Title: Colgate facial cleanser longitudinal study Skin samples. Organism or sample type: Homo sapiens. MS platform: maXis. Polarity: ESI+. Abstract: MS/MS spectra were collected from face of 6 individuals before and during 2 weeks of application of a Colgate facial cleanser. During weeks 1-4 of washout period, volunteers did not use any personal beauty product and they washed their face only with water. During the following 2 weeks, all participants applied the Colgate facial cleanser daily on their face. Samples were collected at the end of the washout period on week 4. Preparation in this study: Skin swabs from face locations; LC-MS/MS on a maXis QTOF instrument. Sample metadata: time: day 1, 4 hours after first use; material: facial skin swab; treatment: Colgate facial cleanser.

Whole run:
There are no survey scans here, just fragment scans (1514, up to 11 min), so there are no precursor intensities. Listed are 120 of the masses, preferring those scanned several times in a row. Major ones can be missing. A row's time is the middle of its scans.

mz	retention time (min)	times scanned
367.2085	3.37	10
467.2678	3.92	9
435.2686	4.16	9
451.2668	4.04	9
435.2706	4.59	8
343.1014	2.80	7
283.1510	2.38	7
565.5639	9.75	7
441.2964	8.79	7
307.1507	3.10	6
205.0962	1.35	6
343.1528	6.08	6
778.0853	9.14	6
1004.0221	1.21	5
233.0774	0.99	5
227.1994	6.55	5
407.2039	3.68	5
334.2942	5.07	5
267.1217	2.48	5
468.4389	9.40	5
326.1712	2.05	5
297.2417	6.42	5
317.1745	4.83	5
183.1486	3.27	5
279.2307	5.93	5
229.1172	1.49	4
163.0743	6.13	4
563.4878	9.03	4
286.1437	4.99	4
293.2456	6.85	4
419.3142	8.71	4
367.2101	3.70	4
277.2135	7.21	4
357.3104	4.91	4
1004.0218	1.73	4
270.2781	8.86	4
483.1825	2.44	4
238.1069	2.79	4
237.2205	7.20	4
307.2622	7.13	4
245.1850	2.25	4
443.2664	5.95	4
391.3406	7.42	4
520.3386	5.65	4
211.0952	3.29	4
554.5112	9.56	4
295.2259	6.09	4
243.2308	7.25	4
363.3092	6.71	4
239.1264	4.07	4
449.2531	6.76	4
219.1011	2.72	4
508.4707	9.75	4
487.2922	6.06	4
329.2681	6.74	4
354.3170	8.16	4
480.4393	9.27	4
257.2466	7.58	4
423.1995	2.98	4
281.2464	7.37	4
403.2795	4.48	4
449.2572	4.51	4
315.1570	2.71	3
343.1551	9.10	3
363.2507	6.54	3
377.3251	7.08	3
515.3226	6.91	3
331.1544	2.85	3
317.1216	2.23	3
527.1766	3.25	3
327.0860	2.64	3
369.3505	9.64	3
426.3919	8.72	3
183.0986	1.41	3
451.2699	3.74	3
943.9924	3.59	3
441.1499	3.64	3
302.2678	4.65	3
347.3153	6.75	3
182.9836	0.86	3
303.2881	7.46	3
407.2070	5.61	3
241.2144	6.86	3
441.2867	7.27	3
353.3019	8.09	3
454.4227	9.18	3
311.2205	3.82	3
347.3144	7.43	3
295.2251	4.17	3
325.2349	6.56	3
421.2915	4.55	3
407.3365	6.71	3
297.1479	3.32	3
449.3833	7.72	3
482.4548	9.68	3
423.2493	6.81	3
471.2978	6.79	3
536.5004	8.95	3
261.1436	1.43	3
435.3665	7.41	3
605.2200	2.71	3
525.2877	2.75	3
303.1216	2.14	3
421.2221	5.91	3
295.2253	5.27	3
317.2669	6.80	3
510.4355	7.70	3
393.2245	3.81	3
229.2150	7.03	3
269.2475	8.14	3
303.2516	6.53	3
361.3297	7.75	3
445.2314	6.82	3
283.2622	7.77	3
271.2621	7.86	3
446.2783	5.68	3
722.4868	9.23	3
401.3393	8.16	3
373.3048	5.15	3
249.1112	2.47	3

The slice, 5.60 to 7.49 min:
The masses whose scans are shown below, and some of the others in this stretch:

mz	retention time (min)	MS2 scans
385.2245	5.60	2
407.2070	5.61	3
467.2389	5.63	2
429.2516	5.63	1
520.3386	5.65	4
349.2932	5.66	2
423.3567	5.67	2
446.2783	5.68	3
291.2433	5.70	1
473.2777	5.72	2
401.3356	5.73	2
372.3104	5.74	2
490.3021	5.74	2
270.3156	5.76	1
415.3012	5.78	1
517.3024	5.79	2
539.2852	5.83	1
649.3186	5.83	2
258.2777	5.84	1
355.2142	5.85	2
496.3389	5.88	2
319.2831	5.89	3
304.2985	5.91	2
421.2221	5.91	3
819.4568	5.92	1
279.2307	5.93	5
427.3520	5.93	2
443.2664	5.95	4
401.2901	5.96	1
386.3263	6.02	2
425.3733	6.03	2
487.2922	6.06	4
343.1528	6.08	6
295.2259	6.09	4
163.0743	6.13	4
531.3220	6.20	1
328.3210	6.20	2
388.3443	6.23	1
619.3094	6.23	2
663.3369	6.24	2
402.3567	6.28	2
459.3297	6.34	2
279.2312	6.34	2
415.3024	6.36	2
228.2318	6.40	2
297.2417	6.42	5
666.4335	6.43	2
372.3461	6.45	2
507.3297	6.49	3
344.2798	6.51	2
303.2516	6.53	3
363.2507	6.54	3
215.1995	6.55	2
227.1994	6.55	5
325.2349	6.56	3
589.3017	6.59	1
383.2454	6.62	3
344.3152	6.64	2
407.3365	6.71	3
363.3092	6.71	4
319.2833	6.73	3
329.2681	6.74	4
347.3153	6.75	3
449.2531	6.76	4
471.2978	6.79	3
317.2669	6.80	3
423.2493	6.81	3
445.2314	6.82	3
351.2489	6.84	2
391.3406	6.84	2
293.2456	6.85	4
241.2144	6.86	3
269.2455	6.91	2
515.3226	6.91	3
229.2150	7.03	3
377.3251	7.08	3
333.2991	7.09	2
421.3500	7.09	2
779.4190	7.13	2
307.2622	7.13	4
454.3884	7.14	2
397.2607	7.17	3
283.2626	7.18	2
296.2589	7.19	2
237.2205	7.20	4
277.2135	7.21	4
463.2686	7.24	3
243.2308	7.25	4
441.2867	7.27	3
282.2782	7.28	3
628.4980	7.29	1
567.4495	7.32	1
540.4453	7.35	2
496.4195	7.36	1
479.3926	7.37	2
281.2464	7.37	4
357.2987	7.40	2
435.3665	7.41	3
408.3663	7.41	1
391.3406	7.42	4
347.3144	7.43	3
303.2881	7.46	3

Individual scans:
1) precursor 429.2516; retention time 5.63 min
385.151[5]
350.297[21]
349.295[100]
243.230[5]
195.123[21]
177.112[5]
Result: Tentatively CCCCCCCCCCCOCCOCCOCCOCCOS(=O)(=O)O or a related isomer (C19H40O8S, [M+H]+). Estimated probability 0.52. Class: Organic sulfuric acids and derivatives.
Peak formulas, by exact mass:
- 177.112 C8H17O4+
- 195.123 C8H19O5+
- 243.230 C15H31O2+
- 349.295 C19H41O5+ (loss of SO3)

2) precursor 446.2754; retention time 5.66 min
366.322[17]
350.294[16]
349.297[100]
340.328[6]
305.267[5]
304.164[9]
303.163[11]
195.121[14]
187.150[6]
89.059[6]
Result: Comes out with scan 1, and the two masses fit one molecule, C19H40O8S, as [M+H]+ there and [M+NH4]+ here. Tentatively CCCCCCCCCCCOCCOCCOCCOCCOS(=O)(=O)O or a related isomer (C19H40O8S, [M+NH4]+). Estimated probability 0.57.
Peak formulas, by exact mass:
- 89.059 C4H9O2+
- 187.150 C11H23S+
- 305.267 C17H37O4+
- 349.297 C19H41O5+ (loss of H3NO3S)

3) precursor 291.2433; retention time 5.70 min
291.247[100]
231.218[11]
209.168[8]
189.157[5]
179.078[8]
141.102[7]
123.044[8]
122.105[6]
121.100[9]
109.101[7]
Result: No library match. No confident formula. Low-mass fragments fit 109.101 C8H13+.

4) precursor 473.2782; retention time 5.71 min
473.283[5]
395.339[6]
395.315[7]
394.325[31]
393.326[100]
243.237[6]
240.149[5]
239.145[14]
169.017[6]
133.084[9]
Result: Ion formula probably C21H45O9S+. Another ion of the same compound would help confirm this. Much of the strong signal is not assigned to this ion.

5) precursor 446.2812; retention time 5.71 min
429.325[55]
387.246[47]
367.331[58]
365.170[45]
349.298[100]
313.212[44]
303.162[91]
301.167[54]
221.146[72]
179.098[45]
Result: Elutes with scan 1, and together they fit one molecule, C19H40O8S, as [M+H]+ there and [M+NH4]+ here. That would make the ion C19H44NO8S+.

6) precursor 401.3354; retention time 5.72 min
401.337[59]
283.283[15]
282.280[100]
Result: Tentatively CCCCCCCCCCCCCCCC(=O)NCCN(CCO)CC(=O)O or a related isomer (C22H44N2O4, [M+H]+). Estimated probability 0.63.
Peak formulas, by exact mass:
- 282.280 C18H36NO+
- 401.337 precursor

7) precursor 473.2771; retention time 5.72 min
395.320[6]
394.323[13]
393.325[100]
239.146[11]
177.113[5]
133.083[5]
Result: Ion formula probably C21H45O9S+. Another ion of the same compound would help confirm this.

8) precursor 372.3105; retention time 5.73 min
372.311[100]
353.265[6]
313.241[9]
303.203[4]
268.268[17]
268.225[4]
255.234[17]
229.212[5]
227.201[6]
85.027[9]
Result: Ion formula probably C21H42NO4+.

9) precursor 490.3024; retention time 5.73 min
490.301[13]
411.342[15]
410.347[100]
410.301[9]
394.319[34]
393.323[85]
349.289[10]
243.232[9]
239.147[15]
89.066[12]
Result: The ion is C21H48NO9S+. A better scan would help confirm this. Estimated probability 0.92.
Peak formulas, by exact mass:
- 243.232 C15H31O2+
- 393.323 C21H45O6+ (loss of H3NO3S)
- 394.319 C20H44NO6+ (loss of CH4O3S)
- 490.301 precursor

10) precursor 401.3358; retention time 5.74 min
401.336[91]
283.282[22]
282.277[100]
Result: Ion formula probably C22H45N2O4+. Estimated probability 0.83. Class: Carboxylic acids and derivatives.
Candidates for C22H44N2O4 [M+H]+, with the chance of each:
- CCCCCCCCCCCCCCCC(=O)NCCN(CCO)CC(=O)O (15%)
- not listed (85%)
Peak formulas, by exact mass:
- 282.277 C18H36NO+
- 401.336 precursor

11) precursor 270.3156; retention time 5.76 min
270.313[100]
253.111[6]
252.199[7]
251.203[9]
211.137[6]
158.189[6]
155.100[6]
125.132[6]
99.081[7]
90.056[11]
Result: Ion formula probably C18H40N+. A better scan would help confirm this.

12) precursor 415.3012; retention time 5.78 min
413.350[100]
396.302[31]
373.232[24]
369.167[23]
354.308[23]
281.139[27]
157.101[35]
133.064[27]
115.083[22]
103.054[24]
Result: Ion formula probably C21H44NaO6+. Another ion of the same compound would help confirm this.

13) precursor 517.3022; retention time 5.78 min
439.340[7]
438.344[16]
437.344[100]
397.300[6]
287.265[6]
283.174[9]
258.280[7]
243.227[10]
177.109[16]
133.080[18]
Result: C23H49O10S+; most likely C23H48O10S as [M+H]+. No structure assigned. A better scan would help confirm this. Estimated probability 0.84.
Candidates for C23H48O10S [M+H]+, with the chance of each:
- CCCCCCCCCCCOCCOCCOCCOCCOCCOCCOS(=O)(=O)O (in silico) (14%)
- not listed (86%)
Peak formulas, by exact mass:
- 437.344 C23H49O7+ (loss of SO3)

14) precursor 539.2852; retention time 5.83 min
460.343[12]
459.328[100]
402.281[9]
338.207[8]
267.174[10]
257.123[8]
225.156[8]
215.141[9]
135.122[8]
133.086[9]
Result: Appears at about the same time as scan 13, and together they fit one molecule, C23H48O10S, as [M+H]+ there and [M+Na]+ here. So this ion is probably C23H48NaO10S+.
Peak formulas, by exact mass:
- 133.086 C6H13O3+
- 257.123 C9H21O8+
- 459.328 C23H48NaO7+ (loss of SO3)

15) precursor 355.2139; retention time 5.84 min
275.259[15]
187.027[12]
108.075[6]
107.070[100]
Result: Likely 2-(2-dodecoxyethoxy)ethyl hydrogen sulfate, CCCCCCCCCCCCOCCOCCOS(=O)(=O)O or a close isomer (C16H34O6S, [M+H]+). Estimated probability 0.74.
Peak formulas, by exact mass:
- 107.070 C4H11O3+
- 187.027 C4H11O6S+
- 275.259 C16H35O3+ (loss of SO3)

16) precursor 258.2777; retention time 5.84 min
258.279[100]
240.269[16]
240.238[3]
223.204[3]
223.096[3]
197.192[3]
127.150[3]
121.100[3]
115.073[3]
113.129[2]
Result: Ion formula probably C16H36NO+.

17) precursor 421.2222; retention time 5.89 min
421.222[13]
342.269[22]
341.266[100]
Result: Likely 2-[2-(2-dodecoxyethoxy)ethoxy]ethyl hydrogen sulfate, CCCCCCCCCCCCOCCOCCOCCOS(=O)(=O)O or a close isomer (C18H38O7S, [M+Na]+). Estimated probability 0.73.
Peak formulas, by exact mass:
- 341.266 C18H38NaO4+ (loss of SO3)
- 421.222 precursor

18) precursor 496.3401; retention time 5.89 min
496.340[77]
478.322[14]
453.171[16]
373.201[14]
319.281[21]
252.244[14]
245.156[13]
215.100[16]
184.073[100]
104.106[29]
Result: Level 3: LPC 16:0 | C24H50NO7P | [M+H]+. The spectrum gives chain length, not branching or attachment site.
Peak formulas, by exact mass:
- 104.106 C5H14NO+
- 184.073 C5H15NO4P+
- 496.340 precursor

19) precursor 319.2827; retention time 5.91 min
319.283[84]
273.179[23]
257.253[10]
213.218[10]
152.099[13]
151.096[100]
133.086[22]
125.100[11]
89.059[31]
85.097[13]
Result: C18H39O4+; most likely C18H38O4 as [M+H]+. No structure assigned. A better scan would help confirm this. Estimated probability 0.87.
Peak formulas, by exact mass:
- 151.096 C6H15O4+
- 319.283 precursor

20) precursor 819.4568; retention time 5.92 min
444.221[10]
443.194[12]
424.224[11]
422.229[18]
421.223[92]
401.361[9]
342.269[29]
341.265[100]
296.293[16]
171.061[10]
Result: Elutes with scan 17, and the two masses fit one molecule, C18H38O7S, as [M+Na]+ there and [2M+Na]+ here. That would make the ion C36H76NaO14S2+.
Peak formulas, by exact mass:
- 341.265 C18H38NaO4+
- 401.361 C24H49O4+

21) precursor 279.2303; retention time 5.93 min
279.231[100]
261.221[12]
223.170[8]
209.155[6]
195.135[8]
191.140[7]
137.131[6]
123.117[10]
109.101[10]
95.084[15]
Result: The ion is C18H31O2+. A better scan would help confirm this.

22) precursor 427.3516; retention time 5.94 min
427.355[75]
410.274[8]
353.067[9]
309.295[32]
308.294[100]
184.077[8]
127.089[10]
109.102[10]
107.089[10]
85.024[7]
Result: C24H47N2O4+; most likely C24H46N2O4 as [M+H]+. No structure assigned. Estimated probability 0.75.
Candidates for C24H46N2O4 [M+H]+, with the chance of each:
- CCCCCCCCC=CCCCCCCCC(=O)NCCN(CCO)CC(=O)O (44%)
- CCCCCCCCC=CCCCCCCCC(=O)NCCN(CC(=O)O)OCC (3%)
- not listed (53%)
Peak formulas, by exact mass:
- 109.102 C8H13+
- 308.294 C20H38NO+
- 427.355 precursor

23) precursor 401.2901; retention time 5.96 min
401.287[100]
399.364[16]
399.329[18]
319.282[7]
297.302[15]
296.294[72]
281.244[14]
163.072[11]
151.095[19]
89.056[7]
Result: Ion formula probably C20H42NaO6+. Another ion of the same compound would help confirm this.

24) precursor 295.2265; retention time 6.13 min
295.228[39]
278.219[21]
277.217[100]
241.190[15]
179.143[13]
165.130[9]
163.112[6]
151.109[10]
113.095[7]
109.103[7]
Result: C18H31O3+; most likely C18H30O3 as [M+H]+. No structure assigned. Estimated probability 0.95.
Peak formulas, by exact mass:
- 113.095 C7H13O+
- 163.112 C11H15O+
- 179.143 C12H19O+
- 277.217 C18H29O2+ (loss of H2O)
- 295.228 precursor

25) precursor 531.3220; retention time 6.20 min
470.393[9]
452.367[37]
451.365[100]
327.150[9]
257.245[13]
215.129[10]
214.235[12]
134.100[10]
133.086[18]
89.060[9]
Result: C24H51O10S+; most likely C24H50O10S as [M+H]+. No structure assigned. A better scan would help confirm this. Estimated probability 0.70.
Candidates for C24H50O10S [M+H]+, with the chance of each:
- CCCCCCCCCCCCOCCOCCOCCOCCOCCOCCOS(=O)(=O)O (24%)
- not listed (76%)
Peak formulas, by exact mass:
- 89.060 C4H9O2+
- 133.086 C6H13O3+
- 215.129 C11H19O4+
- 257.245 C16H33O2+
- 451.365 C24H51O7+ (loss of SO3)

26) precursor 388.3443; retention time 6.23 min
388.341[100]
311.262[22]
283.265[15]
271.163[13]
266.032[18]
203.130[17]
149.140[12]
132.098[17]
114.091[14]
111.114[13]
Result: The ion is C22H46NO4+. A better scan would help confirm this.

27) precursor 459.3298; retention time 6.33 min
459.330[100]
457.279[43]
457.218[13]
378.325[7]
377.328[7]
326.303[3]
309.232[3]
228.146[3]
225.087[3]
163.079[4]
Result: Ion formula probably C23H48NaO7+. Another ion of the same compound would help confirm this.

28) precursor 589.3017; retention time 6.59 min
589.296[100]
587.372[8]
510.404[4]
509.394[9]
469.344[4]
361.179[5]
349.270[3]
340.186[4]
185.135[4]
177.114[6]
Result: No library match. No confident formula.

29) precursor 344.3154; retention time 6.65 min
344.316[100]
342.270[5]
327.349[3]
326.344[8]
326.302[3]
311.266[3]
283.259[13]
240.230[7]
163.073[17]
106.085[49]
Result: C20H42NO3+; most likely C20H41NO3 as [M+H]+. No structure assigned. Estimated probability 0.94. Class: Fatty Acyls.
Candidates for C20H41NO3 [M+H]+, with the chance of each:
- N,N-bis(2-hydroxyethyl)hexadecanamide, CCCCCCCCCCCCCCCC(=O)N(CCO)CCO (50%)
- not listed (50%)
Peak formulas, by exact mass:
- 106.085 C4H12NO2+
- 240.230 C15H30NO+
- 344.316 precursor

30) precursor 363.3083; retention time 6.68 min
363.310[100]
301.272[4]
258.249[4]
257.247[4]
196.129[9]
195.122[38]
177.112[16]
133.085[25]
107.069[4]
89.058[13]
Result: C20H42O5, [M+H]+: 3,6,9,12-Tetraoxatetracosan-1-ol or an isomer (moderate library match). CCCCCCCCCCCCOCCOCCOCCOCCO Branching and double-bond position are not determined by this spectrum.
Peak formulas, by exact mass:
- 195.122 C8H19O5+
- 257.247 C16H33O2+
- 301.272 C18H37O3+ (loss of C2H6O2)
- 363.310 precursor

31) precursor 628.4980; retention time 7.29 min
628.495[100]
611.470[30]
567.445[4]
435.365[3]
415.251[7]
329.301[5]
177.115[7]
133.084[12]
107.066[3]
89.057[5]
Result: Ion formula probably C32H70NO10+. A better scan would help confirm this. Estimated probability 0.74.
Peak formulas, by exact mass:
- 415.251 C18H39O10+
- 435.365 C24H51O6+
- 567.445 C30H63O9+ (loss of C2H7NO)
- 611.470 C32H67O10+ (loss of NH3)
- 628.495 precursor

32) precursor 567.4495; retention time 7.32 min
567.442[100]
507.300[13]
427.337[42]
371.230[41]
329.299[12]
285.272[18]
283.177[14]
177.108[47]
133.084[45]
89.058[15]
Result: Ion formula probably C30H63O9+. Another ion of the same compound would help confirm this. Much of the strong signal is not assigned to this ion.

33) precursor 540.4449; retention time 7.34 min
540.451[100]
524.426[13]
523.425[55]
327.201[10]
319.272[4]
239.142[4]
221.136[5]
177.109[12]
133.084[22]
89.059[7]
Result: Ion formula probably C28H62NO8+.

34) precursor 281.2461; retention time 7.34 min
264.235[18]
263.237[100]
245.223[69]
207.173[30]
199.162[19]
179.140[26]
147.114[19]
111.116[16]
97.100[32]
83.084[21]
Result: The ion is C18H33O2+. A better scan would help confirm this.

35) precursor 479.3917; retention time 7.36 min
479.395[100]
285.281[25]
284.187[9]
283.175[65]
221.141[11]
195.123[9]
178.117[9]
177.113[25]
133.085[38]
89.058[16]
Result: C26H55O7+; most likely C26H54O7 as [M+H]+. No structure assigned. Estimated probability 0.91. Class: Organooxygen compounds.
Candidates for C26H54O7 [M+H]+, with the chance of each:
- 3,6,9,12,15,18-Hexaoxadotriacontan-1-ol, CCCCCCCCCCCCCCOCCOCCOCCOCCOCCOCCO (19%)
- not listed (81%)
Peak formulas, by exact mass:
- 195.123 C8H19O5+
- 283.175 C12H27O7+
- 285.281 C18H37O2+
- 479.395 precursor

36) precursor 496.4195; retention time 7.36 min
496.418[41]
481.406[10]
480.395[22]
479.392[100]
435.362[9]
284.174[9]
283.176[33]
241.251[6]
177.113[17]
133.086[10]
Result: Comes out with scan 35, and together they fit one molecule, C26H54O7, as [M+H]+ there and [M+NH4]+ here. Tentatively 3,6,9,12,15,18-Hexaoxadotriacontan-1-ol, CCCCCCCCCCCCCCOCCOCCOCCOCCOCCOCCO or a related isomer (C26H54O7, [M+NH4]+). Estimated probability 0.64.
Peak formulas, by exact mass:
- 241.251 C16H33O+
- 283.176 C12H27O7+
- 479.392 C26H55O7+ (loss of NH3)
- 496.418 precursor

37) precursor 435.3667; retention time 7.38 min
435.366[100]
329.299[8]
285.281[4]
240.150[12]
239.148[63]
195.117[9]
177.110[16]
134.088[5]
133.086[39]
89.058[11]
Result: C24H51O6+; most likely C24H50O6 as [M+H]+. No structure assigned. A better scan would help confirm this. Estimated probability 0.90.
Candidates for C24H50O6 [M+H]+, with the chance of each:
- CCCCCCCCCCCCCCOCCOCCOCCOCCOCCO (31%)
- CCCCCCCCOCCOCCOCCOCCOCCOCCCCCC (11%)
- CCCCCCCOCCOCCOCCOCCOCCOCCCCCCC (4%)
- not listed (54%)
Peak formulas, by exact mass:
- 239.148 C10H23O6+
- 435.366 precursor

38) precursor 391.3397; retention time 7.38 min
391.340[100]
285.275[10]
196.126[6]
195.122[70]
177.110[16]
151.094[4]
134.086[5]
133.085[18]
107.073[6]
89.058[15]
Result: C22H47O5+; most likely C22H46O5 as [M+H]+. No structure assigned. A better scan would help confirm this. Estimated probability 0.89.
Candidates for C22H46O5 [M+H]+, with the chance of each:
- 2-[2-[2-(2-tetradecoxyethoxy)ethoxy]ethoxy]ethanol, CCCCCCCCCCCCCCOCCOCCOCCOCCO (47%)
- not listed (53%)
Peak formulas, by exact mass:
- 195.122 C8H19O5+
- 391.340 precursor

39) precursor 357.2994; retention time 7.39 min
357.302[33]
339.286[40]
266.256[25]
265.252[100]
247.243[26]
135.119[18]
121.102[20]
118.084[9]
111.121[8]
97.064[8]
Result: C21H41O4+; most likely C21H40O4 as [M+H]+. No structure assigned. A better scan would help confirm this. Estimated probability 0.83.
Peak formulas, by exact mass:
- 97.064 C6H9O+
- 121.102 C9H13+
- 247.243 C18H31+
- 265.252 C18H33O+ (loss of C3H8O3)
- 357.302 precursor

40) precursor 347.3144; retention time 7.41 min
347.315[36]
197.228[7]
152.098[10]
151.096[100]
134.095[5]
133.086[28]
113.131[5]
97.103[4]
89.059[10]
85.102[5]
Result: C20H43O4+; most likely C20H42O4 as [M+H]+. No structure assigned. Estimated probability 0.95. Class: Organooxygen compounds.
Candidates for C20H42O4 [M+H]+, with the chance of each:
- 2-[2-(2-tetradecoxyethoxy)ethoxy]ethanol, CCCCCCCCCCCCCCOCCOCCOCCO (60%)
- not listed (40%)
Peak formulas, by exact mass:
- 85.102 C6H13+
- 151.096 C6H15O4+
- 347.315 precursor

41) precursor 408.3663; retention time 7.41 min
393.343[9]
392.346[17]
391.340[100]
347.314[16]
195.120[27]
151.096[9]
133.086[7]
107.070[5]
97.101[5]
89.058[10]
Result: Appears at about the same time as scan 38, and the two masses fit one molecule, C22H46O5, as [M+H]+ there and [M+NH4]+ here. The ion is then C22H50NO5+.
Peak formulas, by exact mass:
- 97.101 C7H13+
- 107.070 C4H11O3+
- 151.096 C6H15O4+
- 347.314 C20H43O4+ (loss of C2H7NO)
- 391.340 C22H47O5+ (loss of NH3)

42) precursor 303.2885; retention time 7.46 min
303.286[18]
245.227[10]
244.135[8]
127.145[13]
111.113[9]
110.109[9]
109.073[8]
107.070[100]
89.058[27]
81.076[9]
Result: C18H39O3+; most likely C18H38O3 as [M+H]+. No structure assigned. Estimated probability 0.81.
Candidates for C18H38O3 [M+H]+, with the chance of each:
- 2-(2-tetradecoxyethoxy)ethanol, CCCCCCCCCCCCCCOCCOCCO (48%)
- not listed (52%)
Peak formulas, by exact mass:
- 107.070 C4H11O3+
- 303.286 precursor

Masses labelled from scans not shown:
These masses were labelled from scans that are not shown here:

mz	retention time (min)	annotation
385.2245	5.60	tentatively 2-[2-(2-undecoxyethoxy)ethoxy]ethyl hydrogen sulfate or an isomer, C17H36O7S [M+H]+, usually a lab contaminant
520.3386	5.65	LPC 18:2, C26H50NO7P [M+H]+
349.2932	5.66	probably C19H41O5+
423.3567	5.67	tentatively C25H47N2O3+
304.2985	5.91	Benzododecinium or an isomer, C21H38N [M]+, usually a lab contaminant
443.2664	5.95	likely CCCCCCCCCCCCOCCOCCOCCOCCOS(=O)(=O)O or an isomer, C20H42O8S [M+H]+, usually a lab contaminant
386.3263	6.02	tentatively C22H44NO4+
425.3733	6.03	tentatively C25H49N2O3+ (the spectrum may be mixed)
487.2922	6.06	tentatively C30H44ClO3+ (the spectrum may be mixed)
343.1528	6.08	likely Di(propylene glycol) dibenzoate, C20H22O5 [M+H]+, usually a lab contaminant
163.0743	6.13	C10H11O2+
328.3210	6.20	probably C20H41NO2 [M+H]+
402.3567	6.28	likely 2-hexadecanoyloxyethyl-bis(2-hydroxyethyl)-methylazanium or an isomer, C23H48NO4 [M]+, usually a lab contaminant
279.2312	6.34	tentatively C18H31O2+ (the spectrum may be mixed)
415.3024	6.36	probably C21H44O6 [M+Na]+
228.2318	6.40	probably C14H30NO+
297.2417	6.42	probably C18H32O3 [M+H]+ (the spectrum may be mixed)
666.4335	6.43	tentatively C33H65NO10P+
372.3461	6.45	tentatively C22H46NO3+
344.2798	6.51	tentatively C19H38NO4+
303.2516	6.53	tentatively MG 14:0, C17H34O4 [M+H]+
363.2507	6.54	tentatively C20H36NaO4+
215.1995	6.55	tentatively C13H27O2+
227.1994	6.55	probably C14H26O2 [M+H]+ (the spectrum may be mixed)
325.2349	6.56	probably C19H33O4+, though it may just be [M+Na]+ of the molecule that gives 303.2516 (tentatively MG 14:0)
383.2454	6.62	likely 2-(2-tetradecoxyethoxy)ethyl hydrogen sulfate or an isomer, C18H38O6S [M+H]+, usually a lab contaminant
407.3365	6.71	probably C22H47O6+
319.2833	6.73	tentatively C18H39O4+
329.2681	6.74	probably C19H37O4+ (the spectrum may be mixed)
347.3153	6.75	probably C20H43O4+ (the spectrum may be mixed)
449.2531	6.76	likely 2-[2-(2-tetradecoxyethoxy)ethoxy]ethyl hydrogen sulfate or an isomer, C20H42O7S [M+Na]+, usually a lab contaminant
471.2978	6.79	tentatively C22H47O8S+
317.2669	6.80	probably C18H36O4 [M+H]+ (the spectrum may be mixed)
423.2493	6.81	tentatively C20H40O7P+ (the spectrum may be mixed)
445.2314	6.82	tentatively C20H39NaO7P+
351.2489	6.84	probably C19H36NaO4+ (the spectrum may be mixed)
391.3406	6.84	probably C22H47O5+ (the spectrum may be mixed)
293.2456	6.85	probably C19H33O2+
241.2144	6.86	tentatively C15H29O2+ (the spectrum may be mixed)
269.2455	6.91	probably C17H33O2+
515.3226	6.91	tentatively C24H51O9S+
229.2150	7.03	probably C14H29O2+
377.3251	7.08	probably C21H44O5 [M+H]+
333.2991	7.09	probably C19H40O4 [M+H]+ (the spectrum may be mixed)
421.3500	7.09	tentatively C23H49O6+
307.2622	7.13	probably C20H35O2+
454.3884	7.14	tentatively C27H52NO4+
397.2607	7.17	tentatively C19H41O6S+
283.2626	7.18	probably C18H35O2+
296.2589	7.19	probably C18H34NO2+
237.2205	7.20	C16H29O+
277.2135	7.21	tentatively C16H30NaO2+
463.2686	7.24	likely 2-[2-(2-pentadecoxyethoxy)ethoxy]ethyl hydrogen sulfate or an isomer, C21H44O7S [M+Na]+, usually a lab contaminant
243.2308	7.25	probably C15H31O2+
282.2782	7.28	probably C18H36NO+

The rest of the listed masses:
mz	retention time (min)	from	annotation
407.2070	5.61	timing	probably [M+Na]+ of the molecule that gives 385.2245 (C17H36O7S), usually a lab contaminant
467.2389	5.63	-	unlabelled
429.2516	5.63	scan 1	tentatively CCCCCCCCCCCOCCOCCOCCOCCOS(=O)(=O)O or an isomer, C19H40O8S [M+H]+, usually a lab contaminant
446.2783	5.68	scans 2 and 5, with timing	probably [M+NH4]+ of the molecule that gives 429.2516 (tentatively CCCCCCCCCCCOCCOCCOCCOCCOS(=O)(=O)O or an isomer), usually a lab contaminant
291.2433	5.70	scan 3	unlabelled
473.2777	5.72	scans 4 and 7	tentatively C21H45O9S+ (the spectrum may be mixed)
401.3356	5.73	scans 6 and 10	tentatively CCCCCCCCCCCCCCCC(=O)NCCN(CCO)CC(=O)O or an isomer, C22H44N2O4 [M+H]+, usually a lab contaminant
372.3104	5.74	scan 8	tentatively C21H42NO4+
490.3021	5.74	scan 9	probably C21H48NO9S+
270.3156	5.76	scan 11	tentatively C18H40N+
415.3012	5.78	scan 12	tentatively C21H44NaO6+
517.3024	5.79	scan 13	probably C23H48O10S [M+H]+
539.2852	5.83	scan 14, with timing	probably [M+Na]+ of the molecule that gives 517.3024 (C23H48O10S)
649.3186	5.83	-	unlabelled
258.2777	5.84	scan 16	tentatively C16H36NO+
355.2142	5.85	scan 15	likely 2-(2-dodecoxyethoxy)ethyl hydrogen sulfate or an isomer, C16H34O6S [M+H]+, usually a lab contaminant
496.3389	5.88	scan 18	LPC 16:0, C24H50NO7P [M+H]+
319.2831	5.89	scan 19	probably C18H38O4 [M+H]+
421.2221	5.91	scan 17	likely 2-[2-(2-dodecoxyethoxy)ethoxy]ethyl hydrogen sulfate or an isomer, C18H38O7S [M+Na]+, usually a lab contaminant
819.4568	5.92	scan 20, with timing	probably [2M+Na]+ of the molecule that gives 421.2221 (C18H38O7S), usually a lab contaminant
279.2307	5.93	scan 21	probably C18H31O2+
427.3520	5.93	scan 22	probably C24H46N2O4 [M+H]+
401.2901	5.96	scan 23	tentatively C20H42NaO6+
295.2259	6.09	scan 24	probably C18H30O3 [M+H]+
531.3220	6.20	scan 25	probably C24H50O10S [M+H]+
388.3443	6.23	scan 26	probably C22H46NO4+
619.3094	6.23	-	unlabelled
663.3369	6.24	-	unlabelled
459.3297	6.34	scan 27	tentatively C23H48NaO7+
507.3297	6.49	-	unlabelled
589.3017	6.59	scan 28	unlabelled
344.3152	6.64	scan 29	probably C20H41NO3 [M+H]+
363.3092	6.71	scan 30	tentatively 3,6,9,12-Tetraoxatetracosan-1-ol or an isomer, C20H42O5 [M+H]+, usually a lab contaminant
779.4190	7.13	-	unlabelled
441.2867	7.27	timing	probably [M+H]+ of the molecule that gives 463.2686 (C21H44O7S), usually a lab contaminant
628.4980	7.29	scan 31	tentatively C32H70NO10+
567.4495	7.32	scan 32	tentatively C30H63O9+ (the spectrum may be mixed)
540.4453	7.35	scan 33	tentatively C28H62NO8+
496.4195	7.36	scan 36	tentatively 3,6,9,12,15,18-Hexaoxadotriacontan-1-ol or an isomer, C26H54O7 [M+NH4]+, usually a lab contaminant
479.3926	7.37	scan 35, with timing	probably [M+H]+ of the molecule that gives 496.4195 (tentatively 3,6,9,12,15,18-Hexaoxadotriacontan-1-ol or an isomer), usually a lab contaminant
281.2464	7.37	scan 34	probably C18H33O2+
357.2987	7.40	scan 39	probably C21H40O4 [M+H]+
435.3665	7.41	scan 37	probably C24H50O6 [M+H]+, in a PEG-type series, so probably a contaminant
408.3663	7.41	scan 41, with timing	probably [M+NH4]+ of the molecule that gives 391.3406 (C22H46O5), in a PEG-type series, so probably a contaminant
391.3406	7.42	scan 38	probably C22H46O5 [M+H]+, in a PEG-type series, so probably a contaminant
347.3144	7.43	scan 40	probably C20H42O4 [M+H]+, in a PEG-type series, so probably a contaminant
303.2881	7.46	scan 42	probably C18H38O3 [M+H]+, in a PEG-type series, so probably a contaminant

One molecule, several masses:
- At 5.60 min, 2 masses probably come from one molecule, tentatively 2-[2-(2-undecoxyethoxy)ethoxy]ethyl hydrogen sulfate or an isomer (C17H36O7S), usually a lab contaminant: 385.2245 [M+H]+ and 407.2070 [M+Na]+.
- At 5.63 min, 2 masses probably come from one molecule, tentatively CCCCCCCCCCCOCCOCCOCCOCCOS(=O)(=O)O or an isomer (C19H40O8S), usually a lab contaminant: 429.2516 [M+H]+ and 446.2783 [M+NH4]+.
- At 5.79 min, 2 masses probably come from one molecule, C23H48O10S: 517.3024 [M+H]+ and 539.2852 [M+Na]+.
- At 5.91 min, 2 masses probably come from one molecule, likely 2-[2-(2-dodecoxyethoxy)ethoxy]ethyl hydrogen sulfate or an isomer (C18H38O7S), usually a lab contaminant: 421.2221 [M+Na]+ and 819.4568 [2M+Na]+.
- At 7.24 min, 2 masses probably come from one molecule, likely 2-[2-(2-pentadecoxyethoxy)ethoxy]ethyl hydrogen sulfate or an isomer (C21H44O7S), usually a lab contaminant: 463.2686 [M+Na]+ and 441.2867 [M+H]+.
- At 7.36 min, 2 masses probably come from one molecule, tentatively 3,6,9,12,15,18-Hexaoxadotriacontan-1-ol or an isomer (C26H54O7), usually a lab contaminant: 496.4195 [M+NH4]+ and 479.3926 [M+H]+.
- At 7.42 min, 2 masses probably come from one molecule, C22H46O5, in a PEG-type series, so probably a contaminant: 391.3406 [M+H]+ and 408.3663 [M+NH4]+.